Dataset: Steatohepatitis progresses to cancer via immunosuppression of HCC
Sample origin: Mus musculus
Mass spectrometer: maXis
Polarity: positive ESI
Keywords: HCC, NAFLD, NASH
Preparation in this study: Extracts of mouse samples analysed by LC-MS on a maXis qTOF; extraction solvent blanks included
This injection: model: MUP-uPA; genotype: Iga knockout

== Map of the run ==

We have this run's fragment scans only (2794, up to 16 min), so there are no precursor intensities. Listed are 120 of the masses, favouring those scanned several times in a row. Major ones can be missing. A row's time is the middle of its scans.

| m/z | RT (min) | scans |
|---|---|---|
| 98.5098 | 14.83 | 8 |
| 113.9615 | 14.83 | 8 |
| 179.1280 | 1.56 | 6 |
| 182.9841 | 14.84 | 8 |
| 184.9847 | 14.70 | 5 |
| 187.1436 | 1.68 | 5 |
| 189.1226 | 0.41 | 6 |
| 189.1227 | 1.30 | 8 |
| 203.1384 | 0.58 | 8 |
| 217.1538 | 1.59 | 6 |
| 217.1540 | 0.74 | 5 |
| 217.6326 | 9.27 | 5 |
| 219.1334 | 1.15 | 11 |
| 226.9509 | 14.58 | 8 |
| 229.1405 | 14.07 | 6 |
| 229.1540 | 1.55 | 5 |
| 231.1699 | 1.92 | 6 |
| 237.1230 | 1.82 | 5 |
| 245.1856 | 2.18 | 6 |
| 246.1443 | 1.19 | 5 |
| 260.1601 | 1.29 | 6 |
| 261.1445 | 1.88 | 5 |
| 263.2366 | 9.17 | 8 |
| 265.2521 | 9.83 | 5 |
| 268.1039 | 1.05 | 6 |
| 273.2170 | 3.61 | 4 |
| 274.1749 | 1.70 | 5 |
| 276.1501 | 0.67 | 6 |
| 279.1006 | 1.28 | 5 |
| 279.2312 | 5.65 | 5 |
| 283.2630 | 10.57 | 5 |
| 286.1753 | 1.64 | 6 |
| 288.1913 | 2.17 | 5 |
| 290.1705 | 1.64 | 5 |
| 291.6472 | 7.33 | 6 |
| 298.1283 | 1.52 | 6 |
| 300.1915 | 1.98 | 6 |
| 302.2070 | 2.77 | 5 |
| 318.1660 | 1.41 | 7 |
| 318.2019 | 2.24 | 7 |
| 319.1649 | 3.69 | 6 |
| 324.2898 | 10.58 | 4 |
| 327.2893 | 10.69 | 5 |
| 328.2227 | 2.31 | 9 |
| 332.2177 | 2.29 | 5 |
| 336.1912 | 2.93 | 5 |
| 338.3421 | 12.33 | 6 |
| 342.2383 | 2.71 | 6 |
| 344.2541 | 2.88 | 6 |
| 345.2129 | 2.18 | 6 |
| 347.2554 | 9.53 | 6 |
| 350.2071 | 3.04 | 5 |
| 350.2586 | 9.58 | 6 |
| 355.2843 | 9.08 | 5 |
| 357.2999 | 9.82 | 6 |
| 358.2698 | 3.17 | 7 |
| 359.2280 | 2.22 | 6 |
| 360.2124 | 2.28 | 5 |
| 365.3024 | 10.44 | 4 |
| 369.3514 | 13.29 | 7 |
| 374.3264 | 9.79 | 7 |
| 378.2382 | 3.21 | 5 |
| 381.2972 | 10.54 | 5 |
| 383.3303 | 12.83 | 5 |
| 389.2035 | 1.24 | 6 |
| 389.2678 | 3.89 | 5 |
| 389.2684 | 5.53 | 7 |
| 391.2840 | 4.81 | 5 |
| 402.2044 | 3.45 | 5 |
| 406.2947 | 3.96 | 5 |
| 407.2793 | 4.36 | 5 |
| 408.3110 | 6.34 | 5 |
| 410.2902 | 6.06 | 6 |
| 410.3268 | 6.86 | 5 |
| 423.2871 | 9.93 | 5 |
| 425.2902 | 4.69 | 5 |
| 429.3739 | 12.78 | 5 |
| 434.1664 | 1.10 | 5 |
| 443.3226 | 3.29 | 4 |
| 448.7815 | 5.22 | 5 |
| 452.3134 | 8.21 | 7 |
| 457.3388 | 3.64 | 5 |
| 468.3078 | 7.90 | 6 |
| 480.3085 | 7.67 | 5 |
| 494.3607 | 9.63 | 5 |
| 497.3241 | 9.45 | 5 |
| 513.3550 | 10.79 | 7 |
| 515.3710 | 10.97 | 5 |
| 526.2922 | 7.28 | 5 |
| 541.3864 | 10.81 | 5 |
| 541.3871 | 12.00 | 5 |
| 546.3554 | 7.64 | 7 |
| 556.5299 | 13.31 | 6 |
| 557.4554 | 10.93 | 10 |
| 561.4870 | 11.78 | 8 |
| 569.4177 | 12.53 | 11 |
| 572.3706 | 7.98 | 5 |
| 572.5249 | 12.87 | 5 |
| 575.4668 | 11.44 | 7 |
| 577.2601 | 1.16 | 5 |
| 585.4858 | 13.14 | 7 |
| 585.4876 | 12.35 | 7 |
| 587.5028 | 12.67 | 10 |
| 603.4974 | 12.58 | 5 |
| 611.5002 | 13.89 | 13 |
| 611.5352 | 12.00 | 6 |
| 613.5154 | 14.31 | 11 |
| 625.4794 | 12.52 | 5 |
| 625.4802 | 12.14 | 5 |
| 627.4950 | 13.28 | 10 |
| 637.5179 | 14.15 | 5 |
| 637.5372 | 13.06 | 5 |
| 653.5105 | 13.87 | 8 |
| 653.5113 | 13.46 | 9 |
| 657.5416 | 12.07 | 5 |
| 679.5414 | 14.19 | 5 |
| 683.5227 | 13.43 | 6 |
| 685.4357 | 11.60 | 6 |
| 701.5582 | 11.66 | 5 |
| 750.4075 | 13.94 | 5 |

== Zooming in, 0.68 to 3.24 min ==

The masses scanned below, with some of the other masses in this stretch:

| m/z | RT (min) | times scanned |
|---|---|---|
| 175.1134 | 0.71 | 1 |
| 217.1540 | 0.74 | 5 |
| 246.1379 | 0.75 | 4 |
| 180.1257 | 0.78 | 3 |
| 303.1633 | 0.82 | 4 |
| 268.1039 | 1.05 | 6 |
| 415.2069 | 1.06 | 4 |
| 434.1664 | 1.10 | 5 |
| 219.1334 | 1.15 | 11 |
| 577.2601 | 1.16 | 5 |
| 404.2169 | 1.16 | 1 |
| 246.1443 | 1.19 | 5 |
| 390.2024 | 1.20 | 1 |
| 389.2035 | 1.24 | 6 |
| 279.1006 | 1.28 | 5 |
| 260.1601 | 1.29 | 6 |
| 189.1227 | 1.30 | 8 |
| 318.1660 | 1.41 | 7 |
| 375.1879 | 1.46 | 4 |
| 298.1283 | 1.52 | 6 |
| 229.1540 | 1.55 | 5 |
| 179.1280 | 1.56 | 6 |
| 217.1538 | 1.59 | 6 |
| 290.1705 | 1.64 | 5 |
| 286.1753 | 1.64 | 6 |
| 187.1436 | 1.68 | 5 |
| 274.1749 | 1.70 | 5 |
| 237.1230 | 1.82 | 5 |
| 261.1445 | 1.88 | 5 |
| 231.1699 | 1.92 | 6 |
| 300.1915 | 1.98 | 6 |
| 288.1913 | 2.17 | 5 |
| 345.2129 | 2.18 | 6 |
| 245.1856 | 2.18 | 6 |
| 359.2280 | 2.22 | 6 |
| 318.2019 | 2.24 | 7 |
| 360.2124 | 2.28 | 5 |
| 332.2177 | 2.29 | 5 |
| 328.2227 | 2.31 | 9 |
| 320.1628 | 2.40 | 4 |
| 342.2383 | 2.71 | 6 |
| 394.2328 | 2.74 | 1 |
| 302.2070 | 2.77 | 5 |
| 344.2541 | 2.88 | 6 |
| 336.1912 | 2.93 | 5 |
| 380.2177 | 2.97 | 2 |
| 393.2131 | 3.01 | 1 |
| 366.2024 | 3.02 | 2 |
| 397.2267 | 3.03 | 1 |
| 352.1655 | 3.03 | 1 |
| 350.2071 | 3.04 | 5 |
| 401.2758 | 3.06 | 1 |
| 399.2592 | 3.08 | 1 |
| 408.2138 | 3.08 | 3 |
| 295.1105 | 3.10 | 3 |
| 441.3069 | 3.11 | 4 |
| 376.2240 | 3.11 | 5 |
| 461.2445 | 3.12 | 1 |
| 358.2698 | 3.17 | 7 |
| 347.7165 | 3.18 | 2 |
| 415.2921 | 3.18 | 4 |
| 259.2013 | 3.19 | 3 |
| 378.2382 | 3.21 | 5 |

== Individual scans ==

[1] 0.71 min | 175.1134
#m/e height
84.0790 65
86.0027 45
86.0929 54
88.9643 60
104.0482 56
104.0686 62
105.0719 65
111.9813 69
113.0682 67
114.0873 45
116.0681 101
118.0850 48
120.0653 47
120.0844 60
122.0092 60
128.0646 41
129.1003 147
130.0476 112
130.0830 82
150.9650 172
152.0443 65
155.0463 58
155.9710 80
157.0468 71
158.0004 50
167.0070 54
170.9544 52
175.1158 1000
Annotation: Not annotated.

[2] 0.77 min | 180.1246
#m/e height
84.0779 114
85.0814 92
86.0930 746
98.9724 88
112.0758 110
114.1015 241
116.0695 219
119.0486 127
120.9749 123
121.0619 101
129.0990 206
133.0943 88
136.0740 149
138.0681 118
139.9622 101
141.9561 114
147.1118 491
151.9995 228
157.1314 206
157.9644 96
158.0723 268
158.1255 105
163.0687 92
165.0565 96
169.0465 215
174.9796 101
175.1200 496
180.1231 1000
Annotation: No annotation.

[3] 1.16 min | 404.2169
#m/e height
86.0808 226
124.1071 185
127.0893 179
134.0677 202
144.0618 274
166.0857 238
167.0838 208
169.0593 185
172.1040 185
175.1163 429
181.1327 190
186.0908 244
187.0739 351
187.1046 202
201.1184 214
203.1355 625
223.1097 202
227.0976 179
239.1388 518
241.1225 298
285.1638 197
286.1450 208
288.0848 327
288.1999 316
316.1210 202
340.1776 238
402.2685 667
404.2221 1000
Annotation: Fragments with one fitting formula: 169.0593 C7H9N2O3+, 166.0857 C9H12NO2+.

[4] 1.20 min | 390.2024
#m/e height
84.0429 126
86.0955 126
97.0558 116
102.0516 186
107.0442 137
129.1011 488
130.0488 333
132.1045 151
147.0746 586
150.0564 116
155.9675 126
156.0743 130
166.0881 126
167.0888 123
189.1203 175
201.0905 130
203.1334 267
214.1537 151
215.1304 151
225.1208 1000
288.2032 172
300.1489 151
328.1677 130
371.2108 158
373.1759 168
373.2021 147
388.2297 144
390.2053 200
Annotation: Ion formula probably C20H28N3O5+.

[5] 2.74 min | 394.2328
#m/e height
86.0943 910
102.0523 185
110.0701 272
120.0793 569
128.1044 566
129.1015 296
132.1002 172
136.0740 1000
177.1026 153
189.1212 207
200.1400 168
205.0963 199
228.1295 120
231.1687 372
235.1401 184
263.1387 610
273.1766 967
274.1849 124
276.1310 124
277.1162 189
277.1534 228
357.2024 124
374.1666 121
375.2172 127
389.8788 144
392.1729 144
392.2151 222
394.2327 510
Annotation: Ion C20H32N3O5+, likely [M+H]+ of C20H31N3O5; structure open. Estimated probability 0.82.
Annotated peaks: 394.2327 = C20H32N3O5+ precursor; 357.2024 = C20H27N3O3+•; 277.1534 = C15H21N2O3+; 277.1162 = C14H17N2O4+; 263.1387 = C17H17N3+•; 231.1687 = C11H23N2O3+; 205.0963 = C11H13N2O2+; 189.1212 = C8H17N2O3+; 136.0740 = C8H10NO+; 132.1002 = C6H14NO2+; 129.1015 = C6H13N2O+; 120.0793 = C8H10N+; 110.0701 = C5H8N3+

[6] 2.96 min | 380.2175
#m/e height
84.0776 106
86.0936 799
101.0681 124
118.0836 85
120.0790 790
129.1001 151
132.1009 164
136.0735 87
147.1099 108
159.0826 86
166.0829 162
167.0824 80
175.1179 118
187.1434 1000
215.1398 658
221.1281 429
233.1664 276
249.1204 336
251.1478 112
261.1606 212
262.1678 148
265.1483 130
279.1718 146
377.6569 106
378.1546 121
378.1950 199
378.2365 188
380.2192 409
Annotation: Ion C19H30N3O5+, likely [M+H]+ of C19H29N3O5; structure open.

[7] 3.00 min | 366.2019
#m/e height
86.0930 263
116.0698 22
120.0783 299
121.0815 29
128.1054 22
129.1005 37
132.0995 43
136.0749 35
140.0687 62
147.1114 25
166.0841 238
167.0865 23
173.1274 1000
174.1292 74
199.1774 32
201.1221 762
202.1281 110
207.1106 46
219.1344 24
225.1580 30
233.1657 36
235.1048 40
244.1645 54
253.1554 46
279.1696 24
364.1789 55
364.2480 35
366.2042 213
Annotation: Ion C18H28N3O5+, likely [M+H]+ of C18H27N3O5; structure open. A better scan would help confirm this. Estimated probability 0.92.
Possible structures for C18H27N3O5 [M+H]+ (probability): 7% Ser-Leu-Phe, CC(C)CC(NC(=O)C(N)CO)C(=O)NC(Cc1ccccc1)C(=O)O; 6% Leu-Ser-Phe, CC(C)CC(N)C(=O)NC(CO)C(=O)NC(Cc1ccccc1)C(=O)O; 3% Ser-Ile-Phe, CCC(C)C(NC(=O)C(N)CO)C(=O)NC(Cc1ccccc1)C(=O)O; 84% something else
Annotated peaks: 366.2042 = C18H28N3O5+ precursor; 244.1645 = C11H22N3O3+; 207.1106 = C11H15N2O2+; 201.1221 = C9H17N2O3+; 173.1274 = C8H17N2O2+; 140.0687 = C7H10NO2+

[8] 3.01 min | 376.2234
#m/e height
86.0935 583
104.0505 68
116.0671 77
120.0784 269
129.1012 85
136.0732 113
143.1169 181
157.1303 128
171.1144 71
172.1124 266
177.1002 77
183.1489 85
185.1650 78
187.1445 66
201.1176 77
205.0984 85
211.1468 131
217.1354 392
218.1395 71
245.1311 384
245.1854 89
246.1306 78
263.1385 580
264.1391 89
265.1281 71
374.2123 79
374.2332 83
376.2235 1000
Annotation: Fragments with one fitting formula: 143.1169 C7H15N2O+, 129.1012 C6H13N2O+.

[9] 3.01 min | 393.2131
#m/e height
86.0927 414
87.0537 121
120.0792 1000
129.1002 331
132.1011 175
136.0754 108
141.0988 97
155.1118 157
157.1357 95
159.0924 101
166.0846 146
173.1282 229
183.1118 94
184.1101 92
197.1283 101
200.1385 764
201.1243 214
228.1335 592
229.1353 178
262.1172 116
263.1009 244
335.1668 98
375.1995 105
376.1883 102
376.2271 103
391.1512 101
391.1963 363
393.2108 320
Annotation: Ion C19H29N4O5+, likely [M+H]+ of C19H28N4O5; structure open. Estimated probability 0.76.
Possible structures for C19H28N4O5 [M+H]+ (probability): 14% Leu-Asn-Phe, CC(C)CC(N)C(=O)NC(CC(N)=O)C(=O)NC(Cc1ccccc1)C(=O)O; 12% Asn-Leu-Phe, CC(C)CC(NC(=O)C(N)CC(N)=O)C(=O)NC(Cc1ccccc1)C(=O)O; 7% Ile-Asn-Phe, CCC(C)C(N)C(=O)NC(CC(N)=O)C(=O)NC(Cc1ccccc1)C(=O)O; 7% Asn-Ile-Phe, CCC(C)C(NC(=O)C(N)CC(N)=O)C(=O)NC(Cc1ccccc1)C(=O)O; 60% something else
Annotated peaks: 393.2108 = C19H29N4O5+ precursor; 375.1995 = C19H27N4O4+ loss of H2O; 263.1009 = C13H15N2O4+; 262.1172 = C13H16N3O3+; 228.1335 = C10H18N3O3+; 201.1243 = C12H15N3+•; 200.1385 = C9H18N3O2+; 184.1101 = C13H14N+; 183.1118 = C9H15N2O2+; 173.1282 = C8H17N2O2+; 166.0846 = C9H12NO2+; 136.0754 = C8H10NO+; 132.1011 = C6H14NO2+; 120.0792 = C8H10N+

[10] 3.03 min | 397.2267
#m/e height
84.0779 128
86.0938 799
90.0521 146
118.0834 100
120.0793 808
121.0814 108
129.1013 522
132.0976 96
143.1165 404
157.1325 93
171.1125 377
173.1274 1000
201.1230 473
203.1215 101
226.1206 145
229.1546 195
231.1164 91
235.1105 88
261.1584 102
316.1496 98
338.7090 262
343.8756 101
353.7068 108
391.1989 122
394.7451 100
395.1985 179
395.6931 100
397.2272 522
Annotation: Fragments with one fitting formula: 173.1274 C8H17N2O2+, 157.1325 C8H17N2O+, 129.1013 C6H13N2O+, 120.0793 C8H10N+. Possible markers: 120.0793 (phenylalanine immonium).

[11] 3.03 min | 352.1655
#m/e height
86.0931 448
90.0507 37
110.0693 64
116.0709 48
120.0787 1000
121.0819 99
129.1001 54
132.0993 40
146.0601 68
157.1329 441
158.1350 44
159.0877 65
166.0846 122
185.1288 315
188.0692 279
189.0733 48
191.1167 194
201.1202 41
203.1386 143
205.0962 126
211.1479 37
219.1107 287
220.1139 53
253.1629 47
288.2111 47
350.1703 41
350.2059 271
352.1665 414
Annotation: The ion is C20H22N3O3+. A better scan would help confirm this.

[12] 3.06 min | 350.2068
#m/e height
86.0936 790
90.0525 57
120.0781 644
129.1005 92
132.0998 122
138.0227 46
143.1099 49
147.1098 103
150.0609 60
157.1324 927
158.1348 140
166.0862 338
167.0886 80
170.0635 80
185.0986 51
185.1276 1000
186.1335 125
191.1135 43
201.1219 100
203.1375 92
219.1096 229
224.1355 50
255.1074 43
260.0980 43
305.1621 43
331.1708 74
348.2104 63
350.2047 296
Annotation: Ion C18H28N3O4+, likely [M+H]+ of C18H27N3O4; structure open. A better scan would help confirm this. Estimated probability 0.77.
Possible structures for C18H27N3O4 [M+H]+ (probability): 14% Ala-Leu-Phe, CC(C)CC(NC(=O)C(C)N)C(=O)NC(Cc1ccccc1)C(=O)O; 12% Ala-Ile-Phe, CCC(C)C(NC(=O)C(C)N)C(=O)NC(Cc1ccccc1)C(=O)O; 12% Leu-Ala-Phe, CC(C)CC(N)C(=O)NC(C)C(=O)NC(Cc1ccccc1)C(=O)O; 5% Ile-Ala-Phe, CCC(C)C(N)C(=O)NC(C)C(=O)NC(Cc1ccccc1)C(=O)O; 57% something else
Annotated peaks: 350.2047 = C18H28N3O4+ precursor; 203.1375 = C9H19N2O3+; 201.1219 = C9H17N2O3+; 185.1276 = C9H17N2O2+; 157.1324 = C8H17N2O+; 129.1005 = C6H13N2O+

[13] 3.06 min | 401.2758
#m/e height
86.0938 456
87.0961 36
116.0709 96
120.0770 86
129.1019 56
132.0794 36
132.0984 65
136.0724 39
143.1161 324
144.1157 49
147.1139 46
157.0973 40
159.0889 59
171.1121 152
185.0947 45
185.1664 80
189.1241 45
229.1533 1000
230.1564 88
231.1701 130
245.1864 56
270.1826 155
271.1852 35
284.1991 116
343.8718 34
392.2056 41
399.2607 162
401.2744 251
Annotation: Ion C19H37N4O5+, likely [M+H]+ of C19H36N4O5; structure open. A better scan would help confirm this. Estimated probability 0.92.
Annotated peaks: 401.2744 = C19H37N4O5+ precursor; 270.1826 = C18H24NO+; 229.1533 = C11H21N2O3+; 185.0947 = C13H13O+; 171.1121 = C8H15N2O2+; 143.1161 = C7H15N2O+; 129.1019 = C6H13N2O+

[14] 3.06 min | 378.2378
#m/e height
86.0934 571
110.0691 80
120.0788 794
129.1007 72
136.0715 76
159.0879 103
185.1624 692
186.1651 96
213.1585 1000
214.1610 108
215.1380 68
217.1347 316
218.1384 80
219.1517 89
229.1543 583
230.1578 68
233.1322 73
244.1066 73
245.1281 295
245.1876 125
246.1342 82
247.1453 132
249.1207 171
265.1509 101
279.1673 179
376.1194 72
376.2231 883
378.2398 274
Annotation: Ion formula probably C20H32N3O4+. A better scan would help confirm this.

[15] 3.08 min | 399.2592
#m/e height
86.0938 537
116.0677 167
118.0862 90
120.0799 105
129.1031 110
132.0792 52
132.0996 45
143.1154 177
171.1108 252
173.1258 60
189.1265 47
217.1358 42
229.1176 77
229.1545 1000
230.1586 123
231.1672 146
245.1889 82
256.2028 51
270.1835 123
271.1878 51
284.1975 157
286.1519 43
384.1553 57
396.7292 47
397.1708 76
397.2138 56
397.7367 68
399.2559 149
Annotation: The ion is C19H35N4O5+. A better scan would help confirm this.

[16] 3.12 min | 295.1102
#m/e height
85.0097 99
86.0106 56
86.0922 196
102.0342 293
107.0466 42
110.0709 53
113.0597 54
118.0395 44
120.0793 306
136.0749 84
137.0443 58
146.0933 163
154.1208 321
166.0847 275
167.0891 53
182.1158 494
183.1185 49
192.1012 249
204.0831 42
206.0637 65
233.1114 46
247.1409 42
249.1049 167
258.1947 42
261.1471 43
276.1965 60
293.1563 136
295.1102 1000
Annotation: Ion C14H19N2O3S+, likely [M+H]+ of C14H18N2O3S; structure open. Estimated probability 0.85.
Possible structures for C14H18N2O3S [M+H]+ (probability): 47% CC1NC(C(=O)NC(Cc2ccccc2)C(=O)O)CS1; 53% something else
Annotated peaks: 295.1102 = C14H19N2O3S+ precursor; 249.1049 = C13H17N2OS+ loss of CH2O2; 204.0831 = C12H14NS+ loss of C2H5NO3; 192.1012 = C11H14NO2+; 182.1158 = C10H16NO2+; 166.0847 = C9H12NO2+; 154.1208 = C9H16NO+; 136.0749 = C8H10NO+; 120.0793 = C8H10N+; 113.0597 = C6H9O2+; 85.0097 = C4H5S+

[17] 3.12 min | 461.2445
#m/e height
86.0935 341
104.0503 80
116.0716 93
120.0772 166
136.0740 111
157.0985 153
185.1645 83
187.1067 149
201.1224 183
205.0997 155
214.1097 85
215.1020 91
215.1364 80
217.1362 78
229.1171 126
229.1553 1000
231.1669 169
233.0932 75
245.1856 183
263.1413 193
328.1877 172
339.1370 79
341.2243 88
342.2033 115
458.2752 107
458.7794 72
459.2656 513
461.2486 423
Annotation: Ion C20H37N4O6S+, likely [M+H]+ of C20H36N4O6S; structure open. A better scan would help confirm this. Estimated probability 0.73.
Possible structures for C20H36N4O6S [M+H]+ (probability): 9% CCC(C)C(NC(=O)C1CCCN1C(=O)C(CCSC)NC(=O)C(N)C(C)O)C(=O)O (in silico); 4% CSCCC(NC(=O)C(N)C(C)O)C(=O)N1CCCC1C(=O)NC(CC(C)C)C(=O)O (in silico); 87% something else
Annotated peaks: 342.2033 = C13H32N3O5S+; 341.2243 = C18H33N2O2S+; 328.1877 = C12H30N3O5S+; 229.1553 = C14H19N3+•; 229.1171 = C10H17N2O4+; 217.1362 = C10H21N2OS+; 215.1020 = C9H15N2O4+; 201.1224 = C9H17N2O3+; 187.1067 = C8H15N2O3+; 185.1645 = C10H21N2O+; 136.0740 = C8H10NO+

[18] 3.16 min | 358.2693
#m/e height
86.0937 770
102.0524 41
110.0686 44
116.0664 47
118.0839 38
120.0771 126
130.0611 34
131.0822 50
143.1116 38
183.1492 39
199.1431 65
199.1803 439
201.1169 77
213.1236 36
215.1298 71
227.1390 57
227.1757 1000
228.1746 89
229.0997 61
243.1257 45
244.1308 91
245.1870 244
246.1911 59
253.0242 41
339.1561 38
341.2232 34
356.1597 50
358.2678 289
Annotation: The ion is C18H36N3O4+. A better scan would help confirm this.

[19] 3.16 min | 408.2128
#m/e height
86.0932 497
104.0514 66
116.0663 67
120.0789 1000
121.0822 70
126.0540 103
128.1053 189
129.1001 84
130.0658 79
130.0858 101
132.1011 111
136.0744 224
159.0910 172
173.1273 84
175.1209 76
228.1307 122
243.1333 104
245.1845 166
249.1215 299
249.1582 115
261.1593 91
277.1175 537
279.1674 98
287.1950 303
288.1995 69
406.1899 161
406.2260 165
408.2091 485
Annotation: Ion C20H30N3O6+, likely [M+H]+ of C20H29N3O6; structure open. Estimated probability 0.71.
Possible structures for C20H29N3O6 [M+H]+ (probability): 14% Phe-Glu-Ile, CCC(C)C(NC(=O)C(CCC(=O)O)NC(=O)C(N)Cc1ccccc1)C(=O)O; 5% Glu-Phe-Ile, CCC(C)C(NC(=O)C(Cc1ccccc1)NC(=O)C(N)CCC(=O)O)C(=O)O; 4% Glu-Phe-Leu, CC(C)CC(NC(=O)C(Cc1ccccc1)NC(=O)C(N)CCC(=O)O)C(=O)O; 77% something else
Annotated peaks: 408.2091 = C20H30N3O6+ precursor; 287.1950 = C14H27N2O4+; 279.1674 = C15H23N2O3+; 277.1175 = C14H17N2O4+; 249.1582 = C14H21N2O2+; 249.1215 = C13H17N2O3+; 245.1845 = C12H25N2O3+; 243.1333 = C11H19N2O4+; 175.1209 = C11H15N2+; 173.1273 = C8H17N2O2+; 159.0910 = C10H11N2+; 136.0744 = C8H10NO+; 132.1011 = C6H14NO2+; 130.0858 = C6H12NO2+; 128.1053 = C7H14NO+; 126.0540 = C6H8NO2+

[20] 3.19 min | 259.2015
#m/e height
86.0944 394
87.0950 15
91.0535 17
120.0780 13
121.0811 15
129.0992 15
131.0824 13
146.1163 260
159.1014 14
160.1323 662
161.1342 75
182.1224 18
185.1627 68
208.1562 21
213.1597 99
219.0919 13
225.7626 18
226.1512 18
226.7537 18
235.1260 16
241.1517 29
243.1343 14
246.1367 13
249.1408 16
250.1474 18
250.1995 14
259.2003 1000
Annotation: Ion C13H27N2O3+, likely [M+H]+ of C13H26N2O3; structure open. A better scan would help confirm this. Estimated probability 0.85.
Annotated peaks: 259.2003 = C13H27N2O3+ precursor; 185.1627 = C10H21N2O+ loss of C3H6O2; 160.1323 = C8H18NO2+ loss of C5H9NO; 146.1163 = C7H16NO2+

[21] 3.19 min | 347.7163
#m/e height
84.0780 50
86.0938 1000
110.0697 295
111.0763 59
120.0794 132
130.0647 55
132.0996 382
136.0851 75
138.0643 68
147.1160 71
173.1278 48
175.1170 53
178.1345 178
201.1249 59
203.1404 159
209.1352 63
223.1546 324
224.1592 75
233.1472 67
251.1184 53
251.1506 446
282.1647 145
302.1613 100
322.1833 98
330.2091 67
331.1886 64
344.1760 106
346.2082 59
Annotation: Fragments with one fitting formula: 147.1160 C11H15+, 130.0647 C9H8N+, 120.0794 C8H10N+.

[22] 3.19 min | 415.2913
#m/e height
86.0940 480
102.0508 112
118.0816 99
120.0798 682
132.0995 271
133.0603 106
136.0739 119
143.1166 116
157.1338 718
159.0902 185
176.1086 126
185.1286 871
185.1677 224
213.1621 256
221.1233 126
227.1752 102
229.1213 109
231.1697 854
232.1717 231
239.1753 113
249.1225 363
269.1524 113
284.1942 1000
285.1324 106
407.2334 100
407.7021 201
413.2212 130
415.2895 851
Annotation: Ion formula probably C20H39N4O5+. A better scan would help confirm this.

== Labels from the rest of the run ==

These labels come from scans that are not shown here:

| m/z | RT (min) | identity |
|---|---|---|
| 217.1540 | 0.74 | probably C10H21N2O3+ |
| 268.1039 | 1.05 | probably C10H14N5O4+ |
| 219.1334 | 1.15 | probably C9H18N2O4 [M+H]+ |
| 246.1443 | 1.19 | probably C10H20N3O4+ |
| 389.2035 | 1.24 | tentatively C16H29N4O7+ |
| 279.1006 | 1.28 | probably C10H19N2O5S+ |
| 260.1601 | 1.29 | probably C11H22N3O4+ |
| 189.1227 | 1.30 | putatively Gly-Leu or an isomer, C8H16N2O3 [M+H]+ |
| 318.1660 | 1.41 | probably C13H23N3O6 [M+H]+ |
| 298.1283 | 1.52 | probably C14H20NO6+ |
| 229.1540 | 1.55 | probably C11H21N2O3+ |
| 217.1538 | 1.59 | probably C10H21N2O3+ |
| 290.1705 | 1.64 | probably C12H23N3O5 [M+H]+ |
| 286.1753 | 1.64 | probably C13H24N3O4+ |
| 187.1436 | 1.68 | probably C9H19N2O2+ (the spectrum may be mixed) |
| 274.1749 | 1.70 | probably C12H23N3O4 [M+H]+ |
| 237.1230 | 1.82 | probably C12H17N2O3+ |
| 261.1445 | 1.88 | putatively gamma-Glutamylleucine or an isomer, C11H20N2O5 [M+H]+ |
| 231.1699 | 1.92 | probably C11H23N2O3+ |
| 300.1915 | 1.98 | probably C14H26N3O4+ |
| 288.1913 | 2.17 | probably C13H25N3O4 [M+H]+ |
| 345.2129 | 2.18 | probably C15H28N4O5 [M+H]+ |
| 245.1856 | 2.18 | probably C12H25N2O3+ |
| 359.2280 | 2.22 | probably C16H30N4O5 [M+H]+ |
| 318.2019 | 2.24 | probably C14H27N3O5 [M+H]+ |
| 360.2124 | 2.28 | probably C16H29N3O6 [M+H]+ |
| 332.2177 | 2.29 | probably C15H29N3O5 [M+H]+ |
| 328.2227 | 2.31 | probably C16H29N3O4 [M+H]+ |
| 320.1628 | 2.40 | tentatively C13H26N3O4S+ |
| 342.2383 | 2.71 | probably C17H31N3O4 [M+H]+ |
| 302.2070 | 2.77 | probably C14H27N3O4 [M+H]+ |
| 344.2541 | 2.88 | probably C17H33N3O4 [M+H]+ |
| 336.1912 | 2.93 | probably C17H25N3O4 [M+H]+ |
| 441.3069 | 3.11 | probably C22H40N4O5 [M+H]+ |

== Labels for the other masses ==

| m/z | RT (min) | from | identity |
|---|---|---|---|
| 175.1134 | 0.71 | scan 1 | unknown |
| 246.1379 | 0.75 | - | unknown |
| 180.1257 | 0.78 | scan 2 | unknown |
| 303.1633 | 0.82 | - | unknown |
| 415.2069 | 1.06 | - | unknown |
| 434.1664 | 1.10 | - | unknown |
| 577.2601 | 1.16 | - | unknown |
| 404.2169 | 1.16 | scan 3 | unknown |
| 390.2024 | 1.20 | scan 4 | tentatively C20H28N3O5+ |
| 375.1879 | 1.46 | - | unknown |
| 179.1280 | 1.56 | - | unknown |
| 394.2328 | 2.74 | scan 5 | probably C20H31N3O5 [M+H]+ |
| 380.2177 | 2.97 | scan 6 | probably C19H29N3O5 [M+H]+ |
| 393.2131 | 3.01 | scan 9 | probably C19H28N4O5 [M+H]+ |
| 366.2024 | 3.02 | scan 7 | probably C18H27N3O5 [M+H]+ |
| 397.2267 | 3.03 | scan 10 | unknown |
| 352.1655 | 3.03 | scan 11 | probably C20H22N3O3+ |
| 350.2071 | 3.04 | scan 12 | probably C18H27N3O4 [M+H]+ |
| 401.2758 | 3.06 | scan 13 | probably C19H36N4O5 [M+H]+ |
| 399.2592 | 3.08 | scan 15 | probably C19H35N4O5+ |
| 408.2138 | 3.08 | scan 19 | probably C20H29N3O6 [M+H]+ |
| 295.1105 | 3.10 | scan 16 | probably C14H18N2O3S [M+H]+ |
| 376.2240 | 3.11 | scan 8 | unknown |
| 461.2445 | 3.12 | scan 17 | probably C20H36N4O6S [M+H]+ |
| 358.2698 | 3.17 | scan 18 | probably C18H36N3O4+ |
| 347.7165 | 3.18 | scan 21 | unknown |
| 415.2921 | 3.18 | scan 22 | tentatively C20H39N4O5+ |
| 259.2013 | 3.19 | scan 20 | probably C13H26N2O3 [M+H]+ |
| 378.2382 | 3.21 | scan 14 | tentatively C20H32N3O4+ |